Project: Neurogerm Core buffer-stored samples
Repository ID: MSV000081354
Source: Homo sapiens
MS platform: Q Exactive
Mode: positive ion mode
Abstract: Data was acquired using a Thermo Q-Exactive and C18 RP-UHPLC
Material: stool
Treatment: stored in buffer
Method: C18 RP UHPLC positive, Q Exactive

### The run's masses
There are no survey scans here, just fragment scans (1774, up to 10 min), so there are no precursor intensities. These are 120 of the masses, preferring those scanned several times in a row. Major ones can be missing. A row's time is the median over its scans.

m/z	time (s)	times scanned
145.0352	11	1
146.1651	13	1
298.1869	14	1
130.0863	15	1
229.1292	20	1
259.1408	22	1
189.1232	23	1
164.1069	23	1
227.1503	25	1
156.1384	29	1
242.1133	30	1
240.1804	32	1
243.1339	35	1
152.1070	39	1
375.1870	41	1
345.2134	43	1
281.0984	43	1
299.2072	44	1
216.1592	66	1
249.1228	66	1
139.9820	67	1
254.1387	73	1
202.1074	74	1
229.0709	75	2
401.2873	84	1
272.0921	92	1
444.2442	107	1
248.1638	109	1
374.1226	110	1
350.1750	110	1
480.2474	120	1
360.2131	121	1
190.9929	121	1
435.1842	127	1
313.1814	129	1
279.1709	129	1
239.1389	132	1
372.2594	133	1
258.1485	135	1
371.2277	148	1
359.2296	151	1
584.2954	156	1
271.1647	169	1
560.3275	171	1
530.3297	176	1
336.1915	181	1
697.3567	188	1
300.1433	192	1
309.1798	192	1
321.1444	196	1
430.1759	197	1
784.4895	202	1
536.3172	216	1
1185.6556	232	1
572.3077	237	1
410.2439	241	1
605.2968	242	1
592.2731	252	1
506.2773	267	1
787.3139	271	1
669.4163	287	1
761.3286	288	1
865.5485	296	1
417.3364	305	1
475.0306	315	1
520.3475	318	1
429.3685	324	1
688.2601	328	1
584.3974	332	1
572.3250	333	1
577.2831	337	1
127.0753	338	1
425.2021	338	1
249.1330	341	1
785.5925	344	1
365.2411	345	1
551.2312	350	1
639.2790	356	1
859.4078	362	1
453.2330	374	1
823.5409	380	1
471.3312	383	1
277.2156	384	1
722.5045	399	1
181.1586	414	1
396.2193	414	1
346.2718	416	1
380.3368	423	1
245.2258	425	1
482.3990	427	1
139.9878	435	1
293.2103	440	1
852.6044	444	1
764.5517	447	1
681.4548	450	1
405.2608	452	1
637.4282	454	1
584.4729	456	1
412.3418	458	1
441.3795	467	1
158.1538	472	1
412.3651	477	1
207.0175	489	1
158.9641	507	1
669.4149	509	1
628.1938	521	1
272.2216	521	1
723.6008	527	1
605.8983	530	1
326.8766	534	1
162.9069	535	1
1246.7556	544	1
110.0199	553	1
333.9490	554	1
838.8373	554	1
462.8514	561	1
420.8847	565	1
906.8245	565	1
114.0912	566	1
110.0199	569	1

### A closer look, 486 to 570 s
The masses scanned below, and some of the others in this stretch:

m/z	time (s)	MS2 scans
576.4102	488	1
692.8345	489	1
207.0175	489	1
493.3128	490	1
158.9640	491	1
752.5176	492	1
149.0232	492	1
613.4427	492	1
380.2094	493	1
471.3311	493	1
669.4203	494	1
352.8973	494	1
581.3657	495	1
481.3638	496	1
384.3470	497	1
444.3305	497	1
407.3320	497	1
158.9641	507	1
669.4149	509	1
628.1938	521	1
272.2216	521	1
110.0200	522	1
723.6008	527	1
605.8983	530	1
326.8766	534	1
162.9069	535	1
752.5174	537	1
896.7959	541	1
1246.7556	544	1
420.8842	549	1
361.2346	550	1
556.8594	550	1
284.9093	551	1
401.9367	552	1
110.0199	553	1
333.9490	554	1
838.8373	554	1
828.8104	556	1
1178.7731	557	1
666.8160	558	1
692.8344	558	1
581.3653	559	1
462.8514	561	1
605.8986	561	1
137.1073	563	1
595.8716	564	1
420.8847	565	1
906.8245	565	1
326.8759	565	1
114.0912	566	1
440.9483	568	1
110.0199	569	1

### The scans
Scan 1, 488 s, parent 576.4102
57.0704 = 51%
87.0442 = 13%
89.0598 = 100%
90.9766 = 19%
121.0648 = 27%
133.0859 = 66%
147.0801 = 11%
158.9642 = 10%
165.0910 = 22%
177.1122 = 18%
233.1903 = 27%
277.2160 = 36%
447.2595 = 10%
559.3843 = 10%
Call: Tentatively Anapoe-X-114, CC(C)(C)CC(C)(C)c1ccc(OCCOCCOCCOCCOCCOCCOCCOCCO)cc1 (C30H54O9, [M+NH4]+).
Peak formulas, by exact mass:
- 559.3843: C30H55O9+
- 447.2595: C22H39O9+
- 277.2160: C18H29O2+
- 233.1903: C16H25O+
- 177.1122: C8H17O4+
- 165.0910: C10H13O2+
- 147.0801: C10H11O+
- 133.0859: C6H13O3+
- 121.0648: C8H9O+
- 89.0598: C4H9O2+
- 87.0442: C4H7O2+
- 57.0704: C4H9+
Structure candidates for C30H54O9 [M+NH4]+, most likely first:
- 0.53 Anapoe-X-114, CC(C)(C)CC(C)(C)c1ccc(OCCOCCOCCOCCOCCOCCOCCOCCO)cc1
- 0.11 CCCCCCCCc1ccc(OCCOCCOCCOCCOCCOCCOCCOCCO)cc1
- 0.36 something else

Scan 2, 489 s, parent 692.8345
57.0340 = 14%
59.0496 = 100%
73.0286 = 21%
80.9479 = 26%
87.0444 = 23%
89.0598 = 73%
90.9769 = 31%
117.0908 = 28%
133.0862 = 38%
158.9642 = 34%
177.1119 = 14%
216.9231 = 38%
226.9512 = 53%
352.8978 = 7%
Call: Reads as inorganic or metal-containing ion. This scan alone may not settle the call.

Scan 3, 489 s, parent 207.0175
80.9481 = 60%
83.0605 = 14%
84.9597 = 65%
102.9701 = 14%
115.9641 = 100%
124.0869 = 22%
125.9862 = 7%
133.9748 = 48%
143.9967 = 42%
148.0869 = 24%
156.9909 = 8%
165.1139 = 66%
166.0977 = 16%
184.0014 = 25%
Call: By mass alone: 83.0605 C4H7N2+. Formula: undetermined. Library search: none.

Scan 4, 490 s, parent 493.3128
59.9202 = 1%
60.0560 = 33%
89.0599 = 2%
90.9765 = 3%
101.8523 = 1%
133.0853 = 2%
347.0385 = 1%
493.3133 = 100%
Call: Likely CC(C)(C)CC(C)(C)c1ccc(OCCOCCOCCOCCOCCOCCO)cc1 (C26H46O7, [M+Na]+). Class: Benzene and substituted derivatives. This ion alone may not settle the call.

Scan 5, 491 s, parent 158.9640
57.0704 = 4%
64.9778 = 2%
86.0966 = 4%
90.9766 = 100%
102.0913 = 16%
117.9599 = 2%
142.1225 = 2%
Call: Reads as salt cluster ion.

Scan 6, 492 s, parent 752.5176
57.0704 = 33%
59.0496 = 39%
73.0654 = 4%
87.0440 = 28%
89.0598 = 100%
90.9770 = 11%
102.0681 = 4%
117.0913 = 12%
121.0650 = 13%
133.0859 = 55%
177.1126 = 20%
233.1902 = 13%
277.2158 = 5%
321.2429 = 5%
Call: Likely CC(C)(C)CC(C)(C)c1ccc(OCCOCCOCCOCCOCCOCCOCCOCCOCCOCCOCCOCCO)cc1 (C38H70O13, [M+NH4]+). Class: Benzene and substituted derivatives.
Peak formulas, by exact mass:
- 321.2429: C20H33O3+
- 277.2158: C18H29O2+
- 233.1902: C16H25O+
- 177.1126: C8H17O4+
- 133.0859: C6H13O3+
- 121.0650: C8H9O+
- 117.0913: C6H13O2+
- 89.0598: C4H9O2+
- 87.0440: C4H7O2+
- 73.0654: C4H9O+
- 59.0496: C3H7O+
- 57.0704: C4H9+
Structure candidates for C38H70O13 [M+NH4]+, most likely first:
- 0.73 CC(C)(C)CC(C)(C)c1ccc(OCCOCCOCCOCCOCCOCCOCCOCCOCCOCCOCCOCCO)cc1
- 0.04 CCCCCCCCc1ccc(OCCOCCOCCOCCOCCOCCOCCOCCOCCOCCOCCOCCO)cc1
- 0.23 something else

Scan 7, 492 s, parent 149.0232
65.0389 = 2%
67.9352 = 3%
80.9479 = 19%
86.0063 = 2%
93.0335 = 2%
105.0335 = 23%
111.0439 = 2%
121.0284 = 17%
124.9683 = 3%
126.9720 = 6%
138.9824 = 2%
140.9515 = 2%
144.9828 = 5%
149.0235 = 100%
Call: Ion formula probably C8H5O3+.
Peak formulas, by exact mass:
- 149.0235: C8H5O3+ precursor
- 121.0284: C7H5O2+
- 105.0335: C7H5O+
- 93.0335: C6H5O+
- 65.0389: C5H5+

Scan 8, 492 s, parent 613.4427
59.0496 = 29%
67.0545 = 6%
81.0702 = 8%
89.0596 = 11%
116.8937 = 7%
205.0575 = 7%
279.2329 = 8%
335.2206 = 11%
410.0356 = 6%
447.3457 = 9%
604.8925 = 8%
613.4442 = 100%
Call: By mass alone: 89.0596 C4H9O2+, 81.0702 C6H9+, 67.0545 C5H7+, 59.0496 C3H7O+. Commonly read as 89.0596 (polyethylene glycol unit), though other structures fit. Candidate ion formulas, none certain: C33H61N2O8+ 0.17. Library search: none.

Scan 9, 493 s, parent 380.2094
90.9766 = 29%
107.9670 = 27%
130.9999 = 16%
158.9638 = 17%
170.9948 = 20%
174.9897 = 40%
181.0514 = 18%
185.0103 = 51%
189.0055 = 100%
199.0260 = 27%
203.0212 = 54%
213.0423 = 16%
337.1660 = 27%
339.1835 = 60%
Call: Reads as metal adduct ion.

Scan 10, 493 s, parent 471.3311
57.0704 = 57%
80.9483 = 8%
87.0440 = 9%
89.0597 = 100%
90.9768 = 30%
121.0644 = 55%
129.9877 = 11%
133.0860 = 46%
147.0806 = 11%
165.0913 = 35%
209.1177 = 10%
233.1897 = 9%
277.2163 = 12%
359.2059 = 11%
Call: Comes out with scan 4, and together they fit one molecule, C26H46O7, as [M+Na]+ there and [M+H]+ here. Tentatively CC(C)(C)CC(C)(C)c1ccc(OCCOCCOCCOCCOCCOCCO)cc1 (C26H46O7, [M+H]+). Class: Benzene and substituted derivatives.
Peak formulas, by exact mass:
- 359.2059: C18H31O7+
- 277.2163: C18H29O2+
- 233.1897: C16H25O+
- 209.1177: C12H17O3+
- 165.0913: C10H13O2+
- 147.0806: C10H11O+
- 121.0644: C8H9O+
- 87.0440: C4H7O2+
- 57.0704: C4H9+
Structure candidates for C26H46O7 [M+H]+, most likely first:
- 0.67 CC(C)(C)CC(C)(C)c1ccc(OCCOCCOCCOCCOCCOCCO)cc1
- 0.33 something else

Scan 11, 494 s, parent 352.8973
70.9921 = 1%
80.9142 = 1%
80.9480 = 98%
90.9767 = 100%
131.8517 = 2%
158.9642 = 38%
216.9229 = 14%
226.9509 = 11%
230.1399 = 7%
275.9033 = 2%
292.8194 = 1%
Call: Reads as inorganic or metal-containing ion.

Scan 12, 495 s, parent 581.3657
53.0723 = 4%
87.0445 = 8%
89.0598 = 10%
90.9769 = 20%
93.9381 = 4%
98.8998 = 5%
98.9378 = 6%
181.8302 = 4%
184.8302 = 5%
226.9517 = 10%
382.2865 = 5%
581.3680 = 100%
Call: Ion formula probably C30H54NaO9+. This ion alone may not settle the call.

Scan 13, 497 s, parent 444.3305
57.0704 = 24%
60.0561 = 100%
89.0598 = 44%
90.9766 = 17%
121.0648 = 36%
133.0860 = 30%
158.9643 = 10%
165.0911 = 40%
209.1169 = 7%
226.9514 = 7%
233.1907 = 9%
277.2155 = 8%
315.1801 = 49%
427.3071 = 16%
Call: Likely CC(C)(C)CC(C)(C)c1ccc(OCCOCCOCCOCCOCCO)cc1 (C24H42O6, [M+NH4]+). Class: Benzene and substituted derivatives.
Peak formulas, by exact mass:
- 427.3071: C24H43O6+
- 315.1801: C16H27O6+
- 233.1907: C16H25O+
- 209.1169: C12H17O3+
- 165.0911: C10H13O2+
- 121.0648: C8H9O+
- 57.0704: C4H9+
Structure candidates for C24H42O6 [M+NH4]+, most likely first:
- 0.73 CC(C)(C)CC(C)(C)c1ccc(OCCOCCOCCOCCOCCO)cc1
- 0.27 something else

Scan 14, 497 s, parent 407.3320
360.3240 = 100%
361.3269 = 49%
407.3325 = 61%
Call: Ion formula probably C23H45NNaO3+. What was isolated is the M+1 isotope of that ion.

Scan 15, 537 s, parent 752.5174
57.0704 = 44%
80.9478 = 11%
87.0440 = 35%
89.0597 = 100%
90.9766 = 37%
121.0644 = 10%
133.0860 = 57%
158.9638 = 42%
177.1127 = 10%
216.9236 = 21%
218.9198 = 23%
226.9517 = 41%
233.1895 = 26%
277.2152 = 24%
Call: By mass alone: 133.0860 C6H13O3+, 89.0597 C4H9O2+, 87.0440 C4H7O2+, 57.0704 C4H9+. Commonly read as 133.0860 (polyethylene glycol unit), 89.0597 (polyethylene glycol unit), though other structures fit. Formula: undetermined. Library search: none.

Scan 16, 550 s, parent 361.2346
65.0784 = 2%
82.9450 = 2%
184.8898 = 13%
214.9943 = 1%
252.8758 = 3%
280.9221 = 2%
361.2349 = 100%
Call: Composition C20H34NaO4+; not identified further. This ion alone may not settle the call.

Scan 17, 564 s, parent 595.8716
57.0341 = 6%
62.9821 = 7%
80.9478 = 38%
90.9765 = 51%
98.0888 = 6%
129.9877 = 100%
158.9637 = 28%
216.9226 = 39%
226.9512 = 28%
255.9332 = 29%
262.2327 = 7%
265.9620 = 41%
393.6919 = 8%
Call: Reads as inorganic or metal-containing ion.

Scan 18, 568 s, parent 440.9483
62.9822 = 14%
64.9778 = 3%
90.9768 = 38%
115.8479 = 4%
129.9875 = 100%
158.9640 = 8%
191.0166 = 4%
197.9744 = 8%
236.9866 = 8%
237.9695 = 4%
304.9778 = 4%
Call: Reads as inorganic or metal-containing ion.

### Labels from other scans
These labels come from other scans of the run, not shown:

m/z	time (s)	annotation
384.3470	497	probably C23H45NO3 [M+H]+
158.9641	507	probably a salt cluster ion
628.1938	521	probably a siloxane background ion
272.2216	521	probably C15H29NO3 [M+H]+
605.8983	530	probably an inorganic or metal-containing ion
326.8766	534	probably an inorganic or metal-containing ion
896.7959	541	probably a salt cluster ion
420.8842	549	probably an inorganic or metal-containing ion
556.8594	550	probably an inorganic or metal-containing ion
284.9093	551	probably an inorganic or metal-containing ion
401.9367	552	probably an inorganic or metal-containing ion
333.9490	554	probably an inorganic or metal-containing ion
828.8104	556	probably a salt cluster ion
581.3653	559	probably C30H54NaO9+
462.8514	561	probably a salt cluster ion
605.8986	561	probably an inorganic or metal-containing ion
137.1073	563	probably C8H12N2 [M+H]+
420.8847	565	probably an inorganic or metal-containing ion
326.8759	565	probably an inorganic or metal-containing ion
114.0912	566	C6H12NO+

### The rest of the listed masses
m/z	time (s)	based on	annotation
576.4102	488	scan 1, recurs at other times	tentatively Anapoe-X-114, C30H54O9 [M+NH4]+, usually a lab contaminant (perhaps background, or a peak's tail)
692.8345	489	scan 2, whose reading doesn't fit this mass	unassigned
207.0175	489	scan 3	unassigned
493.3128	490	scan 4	likely CC(C)(C)CC(C)(C)c1ccc(OCCOCCOCCOCCOCCOCCO)cc1, C26H46O7 [M+Na]+, usually a lab contaminant
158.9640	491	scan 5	probably a salt cluster ion
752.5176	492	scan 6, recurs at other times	likely CC(C)(C)CC(C)(C)c1ccc(OCCOCCOCCOCCOCCOCCOCCOCCOCCOCCOCCOCCO)cc1, C38H70O13 [M+NH4]+, usually a lab contaminant (perhaps background, or a peak's tail)
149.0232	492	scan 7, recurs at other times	tentatively C8H5O3+ (perhaps background, or a peak's tail)
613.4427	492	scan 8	unassigned
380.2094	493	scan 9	probably a metal adduct ion
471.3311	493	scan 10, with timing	probably [M+H]+ of the molecule that gives 493.3128 (C26H46O7), usually a lab contaminant
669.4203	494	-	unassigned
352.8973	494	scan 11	probably an inorganic or metal-containing ion
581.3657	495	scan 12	tentatively C30H54NaO9+
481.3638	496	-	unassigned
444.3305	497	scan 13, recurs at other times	likely CC(C)(C)CC(C)(C)c1ccc(OCCOCCOCCOCCOCCO)cc1, C24H42O6 [M+NH4]+, usually a lab contaminant (perhaps background, or a peak's tail)
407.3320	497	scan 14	perhaps an isotope peak of C23H45NNaO3+
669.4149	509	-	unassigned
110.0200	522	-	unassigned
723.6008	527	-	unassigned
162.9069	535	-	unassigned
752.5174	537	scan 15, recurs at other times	unassigned (perhaps background, or a peak's tail)
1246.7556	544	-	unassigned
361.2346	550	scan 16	probably C20H34NaO4+
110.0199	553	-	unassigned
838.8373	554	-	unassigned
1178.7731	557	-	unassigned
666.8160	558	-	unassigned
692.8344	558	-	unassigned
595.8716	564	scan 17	probably an inorganic or metal-containing ion
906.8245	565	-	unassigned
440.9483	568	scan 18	probably an inorganic or metal-containing ion
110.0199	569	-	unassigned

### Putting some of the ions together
- At 490 s, 2 masses probably come from one molecule, likely CC(C)(C)CC(C)(C)c1ccc(OCCOCCOCCOCCOCCOCCO)cc1 (C26H46O7), usually a lab contaminant: 493.3128 [M+Na]+ and 471.3311 [M+H]+.